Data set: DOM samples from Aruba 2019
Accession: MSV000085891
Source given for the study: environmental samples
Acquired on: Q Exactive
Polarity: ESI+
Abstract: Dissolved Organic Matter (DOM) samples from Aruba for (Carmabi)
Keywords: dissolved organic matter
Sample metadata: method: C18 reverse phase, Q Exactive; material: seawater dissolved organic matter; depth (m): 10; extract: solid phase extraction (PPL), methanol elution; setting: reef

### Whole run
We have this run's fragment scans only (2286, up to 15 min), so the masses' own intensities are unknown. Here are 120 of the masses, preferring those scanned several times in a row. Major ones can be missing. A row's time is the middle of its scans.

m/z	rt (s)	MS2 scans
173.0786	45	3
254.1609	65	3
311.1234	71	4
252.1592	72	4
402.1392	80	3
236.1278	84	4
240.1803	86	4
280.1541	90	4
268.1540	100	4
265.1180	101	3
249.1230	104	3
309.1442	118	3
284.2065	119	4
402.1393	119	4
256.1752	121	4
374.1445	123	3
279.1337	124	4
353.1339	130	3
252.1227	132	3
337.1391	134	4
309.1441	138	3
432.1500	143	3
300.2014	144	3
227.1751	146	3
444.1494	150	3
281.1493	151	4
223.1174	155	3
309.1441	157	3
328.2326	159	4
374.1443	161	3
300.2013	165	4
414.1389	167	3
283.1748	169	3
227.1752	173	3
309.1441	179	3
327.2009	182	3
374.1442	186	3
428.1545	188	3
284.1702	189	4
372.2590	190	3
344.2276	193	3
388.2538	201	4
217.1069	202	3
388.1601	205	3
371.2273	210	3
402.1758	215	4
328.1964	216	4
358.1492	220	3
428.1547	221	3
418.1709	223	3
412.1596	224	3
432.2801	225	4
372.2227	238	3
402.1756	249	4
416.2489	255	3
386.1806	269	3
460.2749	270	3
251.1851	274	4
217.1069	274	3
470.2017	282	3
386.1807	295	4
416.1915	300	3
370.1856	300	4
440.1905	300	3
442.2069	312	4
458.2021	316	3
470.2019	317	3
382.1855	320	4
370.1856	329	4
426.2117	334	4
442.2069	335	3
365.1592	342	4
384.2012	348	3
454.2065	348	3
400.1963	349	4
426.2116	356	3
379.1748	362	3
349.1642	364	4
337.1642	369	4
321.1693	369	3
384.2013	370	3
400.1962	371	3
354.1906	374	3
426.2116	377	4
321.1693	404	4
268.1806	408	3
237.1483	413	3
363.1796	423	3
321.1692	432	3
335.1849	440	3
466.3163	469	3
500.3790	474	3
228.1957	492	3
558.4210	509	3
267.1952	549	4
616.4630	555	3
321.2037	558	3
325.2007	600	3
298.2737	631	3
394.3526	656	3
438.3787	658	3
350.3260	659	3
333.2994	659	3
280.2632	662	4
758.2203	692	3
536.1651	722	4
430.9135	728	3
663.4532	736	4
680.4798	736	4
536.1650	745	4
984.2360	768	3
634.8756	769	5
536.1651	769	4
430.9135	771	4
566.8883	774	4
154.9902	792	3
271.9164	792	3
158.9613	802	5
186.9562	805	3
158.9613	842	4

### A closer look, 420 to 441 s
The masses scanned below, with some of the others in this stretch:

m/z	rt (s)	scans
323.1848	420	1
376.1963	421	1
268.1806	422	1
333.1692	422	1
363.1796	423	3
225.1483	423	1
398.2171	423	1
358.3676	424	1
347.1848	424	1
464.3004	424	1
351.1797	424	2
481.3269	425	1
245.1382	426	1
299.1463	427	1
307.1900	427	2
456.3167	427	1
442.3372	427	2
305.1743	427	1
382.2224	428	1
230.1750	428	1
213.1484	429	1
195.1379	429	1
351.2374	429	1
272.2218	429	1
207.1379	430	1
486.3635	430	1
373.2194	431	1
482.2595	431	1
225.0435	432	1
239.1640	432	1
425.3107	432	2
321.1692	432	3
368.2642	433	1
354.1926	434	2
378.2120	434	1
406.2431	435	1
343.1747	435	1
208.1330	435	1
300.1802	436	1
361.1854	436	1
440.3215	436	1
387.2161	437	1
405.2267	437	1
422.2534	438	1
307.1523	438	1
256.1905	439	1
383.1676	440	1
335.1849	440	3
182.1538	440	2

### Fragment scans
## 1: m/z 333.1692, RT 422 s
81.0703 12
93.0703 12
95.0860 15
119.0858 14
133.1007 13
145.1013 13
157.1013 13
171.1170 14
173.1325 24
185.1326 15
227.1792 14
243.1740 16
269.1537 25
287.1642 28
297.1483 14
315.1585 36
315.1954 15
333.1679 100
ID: Mass differences fit H2O to 315.1585, 2 H2O to 297.1483, CH2O2 to 287.1642, CH2O2 + H2O to 269.1537. Small ions: 173.1325 C13H17+, 171.1170 C13H15+, 157.1013 C12H13+, 145.1013 C11H13+, 119.0858 C9H11+, 95.0860 C7H11+, 93.0703 C7H9+, 81.0703 C6H9+.

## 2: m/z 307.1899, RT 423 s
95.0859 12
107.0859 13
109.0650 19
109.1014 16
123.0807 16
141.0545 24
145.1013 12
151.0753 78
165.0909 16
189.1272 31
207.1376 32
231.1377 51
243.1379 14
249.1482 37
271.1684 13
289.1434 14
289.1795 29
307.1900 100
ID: Ion formula C18H27O4+; adduct and structure open. Estimated probability 1.00.
Peak formulas, by exact mass:
m/z 307.1900 C18H27O4+ precursor
m/z 289.1795 C18H25O3+
m/z 249.1482 C15H21O3+
m/z 243.1379 C16H19O2+
m/z 231.1377 C15H19O2+
m/z 207.1376 C13H19O2+
m/z 189.1272 C13H17O+
m/z 165.0909 C10H13O2+
m/z 151.0753 C9H11O2+
m/z 145.1013 C11H13+
m/z 141.0545 C7H9O3+
m/z 123.0807 C8H11O+
m/z 109.1014 C8H13+
m/z 109.0650 C7H9O+
m/z 107.0859 C8H11+
m/z 95.0859 C7H11+

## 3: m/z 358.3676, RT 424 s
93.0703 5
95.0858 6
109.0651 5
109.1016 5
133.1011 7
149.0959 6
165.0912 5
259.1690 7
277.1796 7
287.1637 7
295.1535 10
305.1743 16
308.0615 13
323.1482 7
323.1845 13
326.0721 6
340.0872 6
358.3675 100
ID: Best ion formula, uncertain: C22H48NO2+. The call may need more than this one scan.

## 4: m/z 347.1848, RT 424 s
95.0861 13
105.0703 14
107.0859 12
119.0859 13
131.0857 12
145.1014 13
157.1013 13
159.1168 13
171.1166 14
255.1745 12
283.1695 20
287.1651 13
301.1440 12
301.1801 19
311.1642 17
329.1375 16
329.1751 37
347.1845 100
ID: Ion formula C20H27O5+; adduct and structure open. Estimated probability 1.00.
Peak formulas, by exact mass:
m/z 347.1845 C20H27O5+ precursor
m/z 329.1751 C20H25O4+
m/z 311.1642 C20H23O3+
m/z 301.1801 C19H25O3+
m/z 301.1440 C18H21O4+
m/z 287.1651 C18H23O3+
m/z 283.1695 C19H23O2+
m/z 255.1745 C18H23O+
m/z 171.1166 C13H15+
m/z 159.1168 C12H15+
m/z 157.1013 C12H13+
m/z 145.1014 C11H13+
m/z 131.0857 C10H11+
m/z 119.0859 C9H11+
m/z 107.0859 C8H11+
m/z 105.0703 C8H9+
m/z 95.0861 C7H11+

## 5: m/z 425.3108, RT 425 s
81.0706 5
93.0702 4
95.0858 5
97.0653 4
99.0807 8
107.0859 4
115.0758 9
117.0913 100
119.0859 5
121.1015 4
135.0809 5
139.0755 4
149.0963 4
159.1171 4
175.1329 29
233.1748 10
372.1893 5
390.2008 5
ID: [M+H]+ of C21H44O8; probably PPG (7), CC(O)COC(C)COC(C)COC(C)COC(C)COC(C)COC(C)CO or a near isomer. Estimated probability 0.80. Class: Organooxygen compounds.
Chance of each structure for C21H44O8 [M+H]+:
PPG (7), CC(O)COC(C)COC(C)COC(C)COC(C)COC(C)COC(C)CO (0.29)
CC(O)COCC(C)OCC(C)OCC(C)OCC(C)OCC(C)OCC(C)O (0.05)
OCCCOCCCOCCCOCCCOCCCOCCCOCCCO (0.04)
none of these (0.62)
Peak formulas, by exact mass:
m/z 233.1748 C12H25O4+
m/z 175.1329 C9H19O3+
m/z 159.1171 C12H15+
m/z 149.0963 C10H13O+
m/z 139.0755 C8H11O2+
m/z 135.0809 C9H11O+
m/z 121.1015 C9H13+
m/z 119.0859 C9H11+
m/z 117.0913 C6H13O2+
m/z 115.0758 C6H11O2+
m/z 107.0859 C8H11+
m/z 99.0807 C6H11O+
m/z 97.0653 C6H9O+
m/z 95.0858 C7H11+
m/z 93.0702 C7H9+
m/z 81.0706 C6H9+

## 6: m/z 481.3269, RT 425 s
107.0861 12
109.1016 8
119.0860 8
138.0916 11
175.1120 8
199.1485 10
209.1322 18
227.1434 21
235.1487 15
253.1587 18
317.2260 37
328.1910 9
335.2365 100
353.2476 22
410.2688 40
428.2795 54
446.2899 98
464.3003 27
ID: Ion formula C26H45N2O6+; adduct and structure open. Estimated probability 1.00. Class: Steroids and steroid derivatives.
Peak formulas, by exact mass:
m/z 464.3003 C26H42NO6+
m/z 446.2899 C26H40NO5+
m/z 428.2795 C26H38NO4+
m/z 410.2688 C26H36NO3+
m/z 353.2476 C24H33O2+
m/z 317.2260 C24H29+
m/z 253.1587 C18H21O+
m/z 235.1487 C18H19+
m/z 227.1434 C16H19O+
m/z 209.1322 C16H17+
m/z 199.1485 C15H19+
m/z 175.1120 C12H15O+
m/z 138.0916 C8H12NO+
m/z 119.0860 C9H11+
m/z 109.1016 C8H13+
m/z 107.0861 C8H11+

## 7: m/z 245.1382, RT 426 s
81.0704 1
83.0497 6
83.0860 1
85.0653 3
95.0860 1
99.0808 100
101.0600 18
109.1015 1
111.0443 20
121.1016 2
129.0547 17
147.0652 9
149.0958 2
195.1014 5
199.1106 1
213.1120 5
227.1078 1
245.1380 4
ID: Ion formula C12H21O5+; adduct and structure open. Estimated probability 1.00.
Peak formulas, by exact mass:
m/z 245.1380 C12H21O5+ precursor
m/z 213.1120 C11H17O4+
m/z 195.1014 C11H15O3+
m/z 147.0652 C6H11O4+
m/z 129.0547 C6H9O3+
m/z 111.0443 C6H7O2+
m/z 101.0600 C5H9O2+
m/z 99.0808 C6H11O+
m/z 83.0497 C5H7O+

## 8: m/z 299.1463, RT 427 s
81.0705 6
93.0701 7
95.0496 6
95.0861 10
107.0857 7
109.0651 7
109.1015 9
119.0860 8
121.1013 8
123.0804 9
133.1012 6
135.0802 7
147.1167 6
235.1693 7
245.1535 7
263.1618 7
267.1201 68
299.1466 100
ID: Ranked ion formulas (unconfirmed): C19H23OS+ 0.23; C13H24NaO6+ 0.15. Mass differences fit CH4O to 267.1201. Small ions: 147.1167 C11H15+, 135.0802 C9H11O+, 133.1012 C10H13+, 123.0804 C8H11O+, 121.1013 C9H13+, 119.0860 C9H11+, 109.1015 C8H13+, 109.0651 C7H9O+, 107.0857 C8H11+, 95.0861 C7H11+, 95.0496 C6H7O+, 93.0701 C7H9+, 81.0705 C6H9+.

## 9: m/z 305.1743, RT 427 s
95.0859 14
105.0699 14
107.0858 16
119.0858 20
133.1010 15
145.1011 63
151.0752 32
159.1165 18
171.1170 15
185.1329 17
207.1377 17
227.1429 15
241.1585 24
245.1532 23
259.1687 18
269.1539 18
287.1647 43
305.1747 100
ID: Ion formula C18H25O4+; adduct and structure open. Estimated probability 1.00.
Peak formulas, by exact mass:
m/z 305.1747 C18H25O4+ precursor
m/z 287.1647 C18H23O3+
m/z 269.1539 C18H21O2+
m/z 259.1687 C17H23O2+
m/z 245.1532 C16H21O2+
m/z 241.1585 C17H21O+
m/z 227.1429 C16H19O+
m/z 207.1377 C13H19O2+
m/z 185.1329 C14H17+
m/z 171.1170 C13H15+
m/z 159.1165 C12H15+
m/z 151.0752 C9H11O2+
m/z 145.1011 C11H13+
m/z 133.1010 C10H13+
m/z 119.0858 C9H11+
m/z 107.0858 C8H11+
m/z 105.0699 C8H9+
m/z 95.0859 C7H11+

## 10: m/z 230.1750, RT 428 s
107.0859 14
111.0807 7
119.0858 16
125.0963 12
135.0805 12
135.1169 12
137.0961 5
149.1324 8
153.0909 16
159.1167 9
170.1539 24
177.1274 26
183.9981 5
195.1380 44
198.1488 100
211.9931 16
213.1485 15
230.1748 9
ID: Ion formula C12H24NO3+; adduct and structure open. Estimated probability 1.00.
Peak formulas, by exact mass:
m/z 230.1748 C12H24NO3+ precursor
m/z 213.1485 C12H21O3+
m/z 198.1488 C11H20NO2+
m/z 195.1380 C12H19O2+
m/z 177.1274 C12H17O+
m/z 170.1539 C10H20NO+
m/z 159.1167 C12H15+
m/z 153.0909 C9H13O2+
m/z 149.1324 C11H17+
m/z 137.0961 C9H13O+
m/z 135.1169 C10H15+
m/z 135.0805 C9H11O+
m/z 125.0963 C8H13O+
m/z 119.0858 C9H11+
m/z 111.0807 C7H11O+
m/z 107.0859 C8H11+

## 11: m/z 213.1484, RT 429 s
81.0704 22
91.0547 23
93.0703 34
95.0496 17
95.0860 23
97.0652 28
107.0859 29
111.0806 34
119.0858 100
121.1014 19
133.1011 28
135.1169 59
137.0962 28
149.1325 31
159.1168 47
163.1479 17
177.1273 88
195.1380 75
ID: Likely formula C12H20O3 ([M+H]+, ion C12H21O3+). Estimated probability 0.88.
Peak formulas, by exact mass:
m/z 195.1380 C12H19O2+
m/z 177.1273 C12H17O+
m/z 159.1168 C12H15+
m/z 149.1325 C11H17+
m/z 137.0962 C9H13O+
m/z 135.1169 C10H15+
m/z 133.1011 C10H13+
m/z 121.1014 C9H13+
m/z 119.0858 C9H11+
m/z 111.0806 C7H11O+
m/z 107.0859 C8H11+
m/z 97.0652 C6H9O+
m/z 95.0860 C7H11+
m/z 95.0496 C6H7O+
m/z 93.0703 C7H9+
m/z 91.0547 C7H7+
m/z 81.0704 C6H9+

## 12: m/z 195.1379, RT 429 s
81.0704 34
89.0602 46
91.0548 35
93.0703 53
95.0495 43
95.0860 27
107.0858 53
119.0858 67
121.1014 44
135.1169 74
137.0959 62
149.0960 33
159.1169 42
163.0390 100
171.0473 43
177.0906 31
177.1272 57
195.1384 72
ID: Comes out with scan 11, and together they fit one molecule, C12H20O3, as [M+H]+ there and [M+H-H2O]+ here. The ion is then C12H19O2+.
Peak formulas, by exact mass:
m/z 195.1384 C12H19O2+ precursor
m/z 177.1272 C12H17O+
m/z 159.1169 C12H15+
m/z 149.0960 C10H13O+
m/z 137.0959 C9H13O+
m/z 135.1169 C10H15+
m/z 121.1014 C9H13+
m/z 119.0858 C9H11+
m/z 107.0858 C8H11+
m/z 95.0860 C7H11+
m/z 95.0495 C6H7O+
m/z 93.0703 C7H9+
m/z 91.0548 C7H7+
m/z 81.0704 C6H9+

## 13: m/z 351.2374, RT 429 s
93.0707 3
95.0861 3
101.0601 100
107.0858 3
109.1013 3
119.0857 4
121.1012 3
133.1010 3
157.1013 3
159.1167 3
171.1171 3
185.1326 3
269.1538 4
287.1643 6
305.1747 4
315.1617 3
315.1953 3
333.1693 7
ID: Best ion formula, uncertain: C17H35O7+. Another ion of the same compound would help confirm this. Estimated probability 0.61.
Peak formulas, by exact mass:
m/z 101.0601 C5H9O2+

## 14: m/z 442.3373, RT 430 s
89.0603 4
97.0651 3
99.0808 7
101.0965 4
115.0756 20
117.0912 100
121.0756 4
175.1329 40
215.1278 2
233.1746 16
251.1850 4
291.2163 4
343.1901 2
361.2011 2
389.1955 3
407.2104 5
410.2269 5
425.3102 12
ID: Likely PPG (7), CC(O)COC(C)COC(C)COC(C)COC(C)COC(C)COC(C)CO (C21H44O8, [M+NH4]+). Estimated probability 0.74. Class: Organooxygen compounds.
Chance of each structure for C21H44O8 [M+NH4]+:
PPG (7), CC(O)COC(C)COC(C)COC(C)COC(C)COC(C)COC(C)CO (0.74)
CC(O)COCC(C)OCC(C)OCC(C)OCC(C)OCC(C)OCC(C)O (0.04)
none of these (0.22)
Peak formulas, by exact mass:
m/z 251.1850 C12H27O5+
m/z 233.1746 C12H25O4+
m/z 175.1329 C9H19O3+
m/z 117.0912 C6H13O2+
m/z 115.0756 C6H11O2+
m/z 99.0808 C6H11O+

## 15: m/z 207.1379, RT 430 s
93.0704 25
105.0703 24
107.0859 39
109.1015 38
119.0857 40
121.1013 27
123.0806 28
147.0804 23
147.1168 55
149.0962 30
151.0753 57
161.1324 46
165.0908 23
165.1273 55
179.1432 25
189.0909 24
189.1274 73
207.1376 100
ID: Ion formula C13H19O2+; adduct and structure open. Estimated probability 1.00.
Peak formulas, by exact mass:
m/z 207.1376 C13H19O2+ precursor
m/z 189.1274 C13H17O+
m/z 179.1432 C12H19O+
m/z 165.1273 C11H17O+
m/z 165.0908 C10H13O2+
m/z 161.1324 C12H17+
m/z 151.0753 C9H11O2+
m/z 149.0962 C10H13O+
m/z 147.1168 C11H15+
m/z 147.0804 C10H11O+
m/z 123.0806 C8H11O+
m/z 121.1013 C9H13+
m/z 119.0857 C9H11+
m/z 109.1015 C8H13+
m/z 107.0859 C8H11+
m/z 105.0703 C8H9+
m/z 93.0704 C7H9+

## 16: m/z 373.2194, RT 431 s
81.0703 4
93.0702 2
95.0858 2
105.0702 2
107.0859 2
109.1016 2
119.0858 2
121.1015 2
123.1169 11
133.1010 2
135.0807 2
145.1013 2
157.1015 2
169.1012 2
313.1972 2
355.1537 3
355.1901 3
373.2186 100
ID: Best ion formula, uncertain: C17H34NaO7+. Another ion of the same compound would help confirm this. Estimated probability 0.67.
Peak formulas, by exact mass:
m/z 373.2186 C17H34NaO7+ precursor
m/z 169.1012 C13H13+
m/z 157.1015 C12H13+
m/z 145.1013 C11H13+
m/z 135.0807 C9H11O+
m/z 133.1010 C10H13+
m/z 123.1169 C9H15+
m/z 121.1015 C9H13+
m/z 119.0858 C9H11+
m/z 109.1016 C8H13+
m/z 107.0859 C8H11+
m/z 105.0702 C8H9+
m/z 95.0858 C7H11+
m/z 93.0702 C7H9+
m/z 81.0703 C6H9+

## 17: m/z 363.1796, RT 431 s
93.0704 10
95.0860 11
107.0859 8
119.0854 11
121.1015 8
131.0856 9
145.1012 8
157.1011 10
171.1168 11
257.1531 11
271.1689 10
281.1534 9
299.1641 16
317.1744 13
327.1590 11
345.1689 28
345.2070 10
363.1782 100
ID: Mass differences fit H2O to 345.1689, 2 H2O to 327.1590, CH2O2 to 317.1744, CH2O2 + H2O to 299.1641. Small ions: 171.1168 C13H15+, 157.1011 C12H13+, 145.1012 C11H13+, 131.0856 C10H11+, 121.1015 C9H13+, 119.0854 C9H11+, 107.0859 C8H11+, 95.0860 C7H11+, 93.0704 C7H9+.

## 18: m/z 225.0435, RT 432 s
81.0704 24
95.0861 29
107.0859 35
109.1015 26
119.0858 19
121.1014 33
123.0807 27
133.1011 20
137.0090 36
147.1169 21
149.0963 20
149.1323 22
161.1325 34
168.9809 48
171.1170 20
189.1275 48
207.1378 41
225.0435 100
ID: Mass differences fit C4H8 to 168.9809. Small ions: 81.0704 C6H9+.

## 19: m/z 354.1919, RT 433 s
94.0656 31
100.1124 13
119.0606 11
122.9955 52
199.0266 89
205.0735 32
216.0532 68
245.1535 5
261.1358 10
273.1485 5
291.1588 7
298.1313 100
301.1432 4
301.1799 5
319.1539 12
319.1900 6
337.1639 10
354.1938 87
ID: Mass differences fit C4H8 to 298.1313. Small ions: 119.0606 C7H7N2+, 100.1124 C6H14N+, 94.0656 C6H8N+.

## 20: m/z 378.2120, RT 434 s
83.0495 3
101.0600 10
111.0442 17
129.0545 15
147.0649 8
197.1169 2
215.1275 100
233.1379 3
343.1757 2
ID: Likely formula C17H28O8 ([M+NH4]+, ion C17H32NO8+). Estimated probability 0.99. Class: Carboxylic acids and derivatives.
Peak formulas, by exact mass:
m/z 215.1275 C11H19O4+
m/z 147.0649 C6H11O4+
m/z 129.0545 C6H9O3+
m/z 111.0442 C6H7O2+
m/z 101.0600 C5H9O2+

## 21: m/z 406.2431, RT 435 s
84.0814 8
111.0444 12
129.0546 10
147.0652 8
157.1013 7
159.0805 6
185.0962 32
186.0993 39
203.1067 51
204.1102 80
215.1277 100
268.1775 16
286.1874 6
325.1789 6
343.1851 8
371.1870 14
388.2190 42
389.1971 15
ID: Best ion formula, uncertain: C19H36NO8+.

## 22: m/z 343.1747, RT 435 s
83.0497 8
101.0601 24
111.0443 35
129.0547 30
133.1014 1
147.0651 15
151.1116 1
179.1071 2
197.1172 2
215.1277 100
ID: Elutes with scan 20, and the two masses fit one molecule, C17H28O8, as [M+NH4]+ there and [M+H-H2O]+ here. The ion is then C17H27O7+.
Peak formulas, by exact mass:
m/z 215.1277 C11H19O4+
m/z 147.0651 C6H11O4+
m/z 129.0547 C6H9O3+
m/z 111.0443 C6H7O2+
m/z 101.0601 C5H9O2+
m/z 83.0497 C5H7O+

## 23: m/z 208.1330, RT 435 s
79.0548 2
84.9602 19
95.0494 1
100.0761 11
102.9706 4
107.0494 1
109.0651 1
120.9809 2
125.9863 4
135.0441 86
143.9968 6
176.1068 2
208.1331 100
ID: Ion formula C12H18NO2+; adduct and structure open. Estimated probability 1.00. Class: Benzene and substituted derivatives.
Peak formulas, by exact mass:
m/z 208.1331 C12H18NO2+ precursor
m/z 135.0441 C8H7O2+
m/z 100.0761 C5H10NO+

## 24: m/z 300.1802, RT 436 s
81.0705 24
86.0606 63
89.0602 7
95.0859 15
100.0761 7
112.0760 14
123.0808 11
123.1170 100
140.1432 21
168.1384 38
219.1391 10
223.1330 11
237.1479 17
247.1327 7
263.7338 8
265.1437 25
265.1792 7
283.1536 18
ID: Best ion formula, uncertain: C15H26NO5+. Estimated probability 0.81.
Peak formulas, by exact mass:
m/z 283.1536 C15H23O5+
m/z 265.1437 C15H21O4+
m/z 247.1327 C15H19O3+
m/z 223.1330 C13H19O3+
m/z 219.1391 C14H19O2+
m/z 168.1384 C10H18NO+
m/z 140.1432 C9H18N+
m/z 123.1170 C9H15+
m/z 123.0808 C8H11O+
m/z 112.0760 C6H10NO+
m/z 100.0761 C5H10NO+
m/z 95.0859 C7H11+
m/z 89.0602 C4H9O2+
m/z 86.0606 C4H8NO+
m/z 81.0705 C6H9+

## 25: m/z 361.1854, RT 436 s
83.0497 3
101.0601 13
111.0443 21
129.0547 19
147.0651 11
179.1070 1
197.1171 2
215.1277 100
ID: Elutes with scan 20, and the two masses fit one molecule, C17H28O8, as [M+NH4]+ there and [M+H]+ here. The ion is then C17H29O8+.
Chance of each structure for C17H28O8 [M+H]+:
CC(C)(COC(=O)CCCCC(=O)O)COC(=O)CCCCC(=O)O (0.46)
6-[5-(5-carboxypentanoyloxy)pentoxy]-6-oxohexanoic acid, O=C(O)CCCCC(=O)OCCCCCOC(=O)CCCCC(=O)O (0.10)
6-[3-(5-carboxypentanoyloxy)pentoxy]-6-oxohexanoic acid, CCC(CCOC(=O)CCCCC(=O)O)OC(=O)CCCCC(=O)O (0.09)
6-[2-(5-carboxypentanoyloxy)pentoxy]-6-oxohexanoic acid, CCCC(COC(=O)CCCCC(=O)O)OC(=O)CCCCC(=O)O (0.05)
6-[4-(5-carboxypentanoyloxy)pentoxy]-6-oxohexanoic acid, CC(CCCOC(=O)CCCCC(=O)O)OC(=O)CCCCC(=O)O (0.04)
none of these (0.26)
Peak formulas, by exact mass:
m/z 215.1277 C11H19O4+
m/z 147.0651 C6H11O4+
m/z 129.0547 C6H9O3+
m/z 111.0443 C6H7O2+
m/z 101.0601 C5H9O2+

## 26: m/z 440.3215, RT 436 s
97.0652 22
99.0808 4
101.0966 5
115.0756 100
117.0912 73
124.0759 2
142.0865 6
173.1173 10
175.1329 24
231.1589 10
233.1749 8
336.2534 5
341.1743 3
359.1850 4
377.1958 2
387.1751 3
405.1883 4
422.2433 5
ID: Likely formula C21H42O8 ([M+NH4]+, ion C21H46NO8+). Estimated probability 0.94. Class: Organooxygen compounds.
Peak formulas, by exact mass:
m/z 336.2534 C20H34NO3+
m/z 233.1749 C12H25O4+
m/z 231.1589 C12H23O4+
m/z 175.1329 C9H19O3+
m/z 173.1173 C9H17O3+
m/z 117.0912 C6H13O2+
m/z 115.0756 C6H11O2+
m/z 101.0966 C6H13O+
m/z 97.0652 C6H9O+

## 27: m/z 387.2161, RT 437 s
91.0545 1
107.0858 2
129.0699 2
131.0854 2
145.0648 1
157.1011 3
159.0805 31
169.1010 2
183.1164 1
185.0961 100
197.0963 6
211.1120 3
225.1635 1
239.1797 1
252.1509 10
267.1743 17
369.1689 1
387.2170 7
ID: Ion formula C23H31O5+; adduct and structure open. Estimated probability 0.99.
Peak formulas, by exact mass:
m/z 387.2170 C23H31O5+ precursor
m/z 267.1743 C19H23O+
m/z 197.0963 C14H13O+
m/z 185.0961 C13H13O+
m/z 159.0805 C11H11O+

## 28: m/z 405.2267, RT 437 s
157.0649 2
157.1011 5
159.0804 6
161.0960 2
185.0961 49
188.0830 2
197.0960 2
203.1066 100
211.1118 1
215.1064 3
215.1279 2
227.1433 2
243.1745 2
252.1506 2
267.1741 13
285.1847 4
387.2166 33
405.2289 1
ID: Ion formula C23H33O6+; adduct and structure open. Estimated probability 1.00.
Peak formulas, by exact mass:
m/z 405.2289 C23H33O6+ precursor
m/z 387.2166 C23H31O5+
m/z 285.1847 C19H25O2+
m/z 267.1741 C19H23O+
m/z 203.1066 C13H15O2+
m/z 185.0961 C13H13O+
m/z 159.0804 C11H11O+
m/z 157.1011 C12H13+

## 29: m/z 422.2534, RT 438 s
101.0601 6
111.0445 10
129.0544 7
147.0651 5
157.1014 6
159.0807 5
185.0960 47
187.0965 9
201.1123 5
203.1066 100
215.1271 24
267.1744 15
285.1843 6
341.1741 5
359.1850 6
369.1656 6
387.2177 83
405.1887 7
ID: Likely formula C23H32O6 ([M+NH4]+, ion C23H36NO6+). Estimated probability 0.84.
Peak formulas, by exact mass:
m/z 387.2177 C23H31O5+
m/z 359.1850 C21H27O5+
m/z 203.1066 C13H15O2+
m/z 201.1123 C10H17O4+
m/z 187.0965 C9H15O4+
m/z 185.0960 C13H13O+
m/z 159.0807 C11H11O+
m/z 157.1014 C12H13+
m/z 147.0651 C6H11O4+
m/z 129.0544 C6H9O3+
m/z 111.0445 C6H7O2+
m/z 101.0601 C5H9O2+

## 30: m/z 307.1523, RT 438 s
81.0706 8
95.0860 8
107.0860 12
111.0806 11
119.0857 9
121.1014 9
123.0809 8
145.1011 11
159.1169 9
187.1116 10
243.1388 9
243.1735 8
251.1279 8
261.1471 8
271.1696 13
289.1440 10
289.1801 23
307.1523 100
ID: Best ion formula, uncertain: C15H24NaO5+. Estimated probability 0.70.
Peak formulas, by exact mass:
m/z 307.1523 C15H24NaO5+ precursor
m/z 261.1471 C14H22NaO3+
m/z 251.1279 C14H19O4+
m/z 187.1116 C13H15O+
m/z 159.1169 C12H15+
m/z 145.1011 C11H13+
m/z 123.0809 C8H11O+
m/z 121.1014 C9H13+
m/z 119.0857 C9H11+
m/z 111.0806 C7H11O+
m/z 107.0860 C8H11+
m/z 95.0860 C7H11+
m/z 81.0706 C6H9+

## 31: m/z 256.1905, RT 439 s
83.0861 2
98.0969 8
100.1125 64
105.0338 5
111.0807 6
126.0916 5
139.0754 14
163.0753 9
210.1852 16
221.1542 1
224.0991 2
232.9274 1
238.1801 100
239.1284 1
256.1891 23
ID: Likely formula C14H25NO3 ([M+H]+, ion C14H26NO3+). Estimated probability 0.94.
Peak formulas, by exact mass:
m/z 256.1891 C14H26NO3+ precursor
m/z 238.1801 C14H24NO2+
m/z 210.1852 C13H24NO+
m/z 139.0754 C8H11O2+
m/z 126.0916 C7H12NO+
m/z 111.0807 C7H11O+
m/z 105.0338 C7H5O+
m/z 100.1125 C6H14N+
m/z 98.0969 C6H12N+

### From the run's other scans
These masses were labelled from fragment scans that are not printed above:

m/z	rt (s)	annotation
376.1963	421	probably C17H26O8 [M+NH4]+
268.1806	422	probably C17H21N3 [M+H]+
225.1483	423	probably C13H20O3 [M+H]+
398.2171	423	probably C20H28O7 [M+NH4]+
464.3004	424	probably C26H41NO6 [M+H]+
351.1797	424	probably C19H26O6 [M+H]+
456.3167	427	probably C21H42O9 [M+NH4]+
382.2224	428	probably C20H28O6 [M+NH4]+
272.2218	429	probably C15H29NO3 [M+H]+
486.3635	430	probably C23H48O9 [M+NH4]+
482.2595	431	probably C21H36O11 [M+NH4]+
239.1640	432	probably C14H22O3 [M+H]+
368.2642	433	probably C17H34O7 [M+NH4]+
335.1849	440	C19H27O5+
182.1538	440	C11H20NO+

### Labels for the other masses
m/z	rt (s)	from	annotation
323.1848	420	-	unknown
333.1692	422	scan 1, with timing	probably [M+H-H2O]+ of the molecule that gives 351.1797 (C19H26O6)
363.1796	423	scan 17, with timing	probably [M+H-H2O]+ of the molecule that gives 398.2171 (C20H28O7)
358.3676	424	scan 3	tentatively C22H48NO2+
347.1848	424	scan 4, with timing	probably [M+H-H2O]+ of the molecule that gives 382.2224 (C20H28O6)
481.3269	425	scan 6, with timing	probably [M+NH4]+ of the molecule that gives 464.3004 (C26H41NO6)
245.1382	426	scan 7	C12H21O5+
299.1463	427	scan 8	unknown
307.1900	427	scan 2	C18H27O4+
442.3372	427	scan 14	likely PPG (7), C21H44O8 [M+NH4]+, usually a lab contaminant
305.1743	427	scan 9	C18H25O4+
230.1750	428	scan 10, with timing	probably [M+NH4]+ of the molecule that gives 213.1484 (C12H20O3)
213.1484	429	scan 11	probably C12H20O3 [M+H]+
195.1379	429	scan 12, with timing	probably [M+H-H2O]+ of the molecule that gives 213.1484 (C12H20O3)
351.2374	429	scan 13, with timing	probably [M+H]+ of the molecule that gives 368.2642 (C17H34O7)
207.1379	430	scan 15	C13H19O2+
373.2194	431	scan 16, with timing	probably [M+Na]+ of the molecule that gives 368.2642 (C17H34O7)
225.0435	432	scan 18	unknown
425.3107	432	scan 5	likely PPG (7) or an isomer, C21H44O8 [M+H]+, usually a lab contaminant
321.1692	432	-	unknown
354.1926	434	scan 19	unknown
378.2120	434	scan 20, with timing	probably [M+NH4]+ of the molecule that gives 361.1854 (C17H28O8)
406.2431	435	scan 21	tentatively C19H36NO8+
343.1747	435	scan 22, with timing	probably [M+H-H2O]+ of the molecule that gives 361.1854 (C17H28O8)
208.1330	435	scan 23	C12H18NO2+
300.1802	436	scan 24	tentatively C15H26NO5+
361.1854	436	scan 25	probably C17H28O8 [M+H]+
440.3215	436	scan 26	probably C21H42O8 [M+NH4]+
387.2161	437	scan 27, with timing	probably [M+H-H2O]+ of the molecule that gives 422.2534 (C23H32O6)
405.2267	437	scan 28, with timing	probably [M+H]+ of the molecule that gives 422.2534 (C23H32O6)
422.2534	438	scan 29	probably C23H32O6 [M+NH4]+
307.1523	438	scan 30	tentatively C15H24NaO5+
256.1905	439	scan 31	probably C14H25NO3 [M+H]+
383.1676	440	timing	probably [M+Na]+ of the molecule that gives 361.1854 (C17H28O8)

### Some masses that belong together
- At 423 s, 2 masses probably come from one molecule, C20H28O7: 398.2171 [M+NH4]+ and 363.1796 [M+H-H2O]+.
- At 424 s, 2 masses probably come from one molecule, C26H41NO6: 464.3004 [M+H]+ and 481.3269 [M+NH4]+.
- At 424 s, 2 masses probably come from one molecule, C19H26O6: 351.1797 [M+H]+ and 333.1692 [M+H-H2O]+.
- At 428 s, 2 masses probably come from one molecule, C20H28O6: 382.2224 [M+NH4]+ and 347.1848 [M+H-H2O]+.
- At 429 s, 3 masses probably come from one molecule, C12H20O3: 213.1484 [M+H]+, 230.1750 [M+NH4]+ and 195.1379 [M+H-H2O]+.
- At 433 s, 3 masses probably come from one molecule, C17H34O7: 368.2642 [M+NH4]+, 351.2374 [M+H]+ and 373.2194 [M+Na]+.
- At 436 s, 4 masses probably come from one molecule, C17H28O8: 361.1854 [M+H]+, 383.1676 [M+Na]+, 378.2120 [M+NH4]+ and 343.1747 [M+H-H2O]+.
- At 438 s, 3 masses probably come from one molecule, C23H32O6: 422.2534 [M+NH4]+, 405.2267 [M+H]+ and 387.2161 [M+H-H2O]+.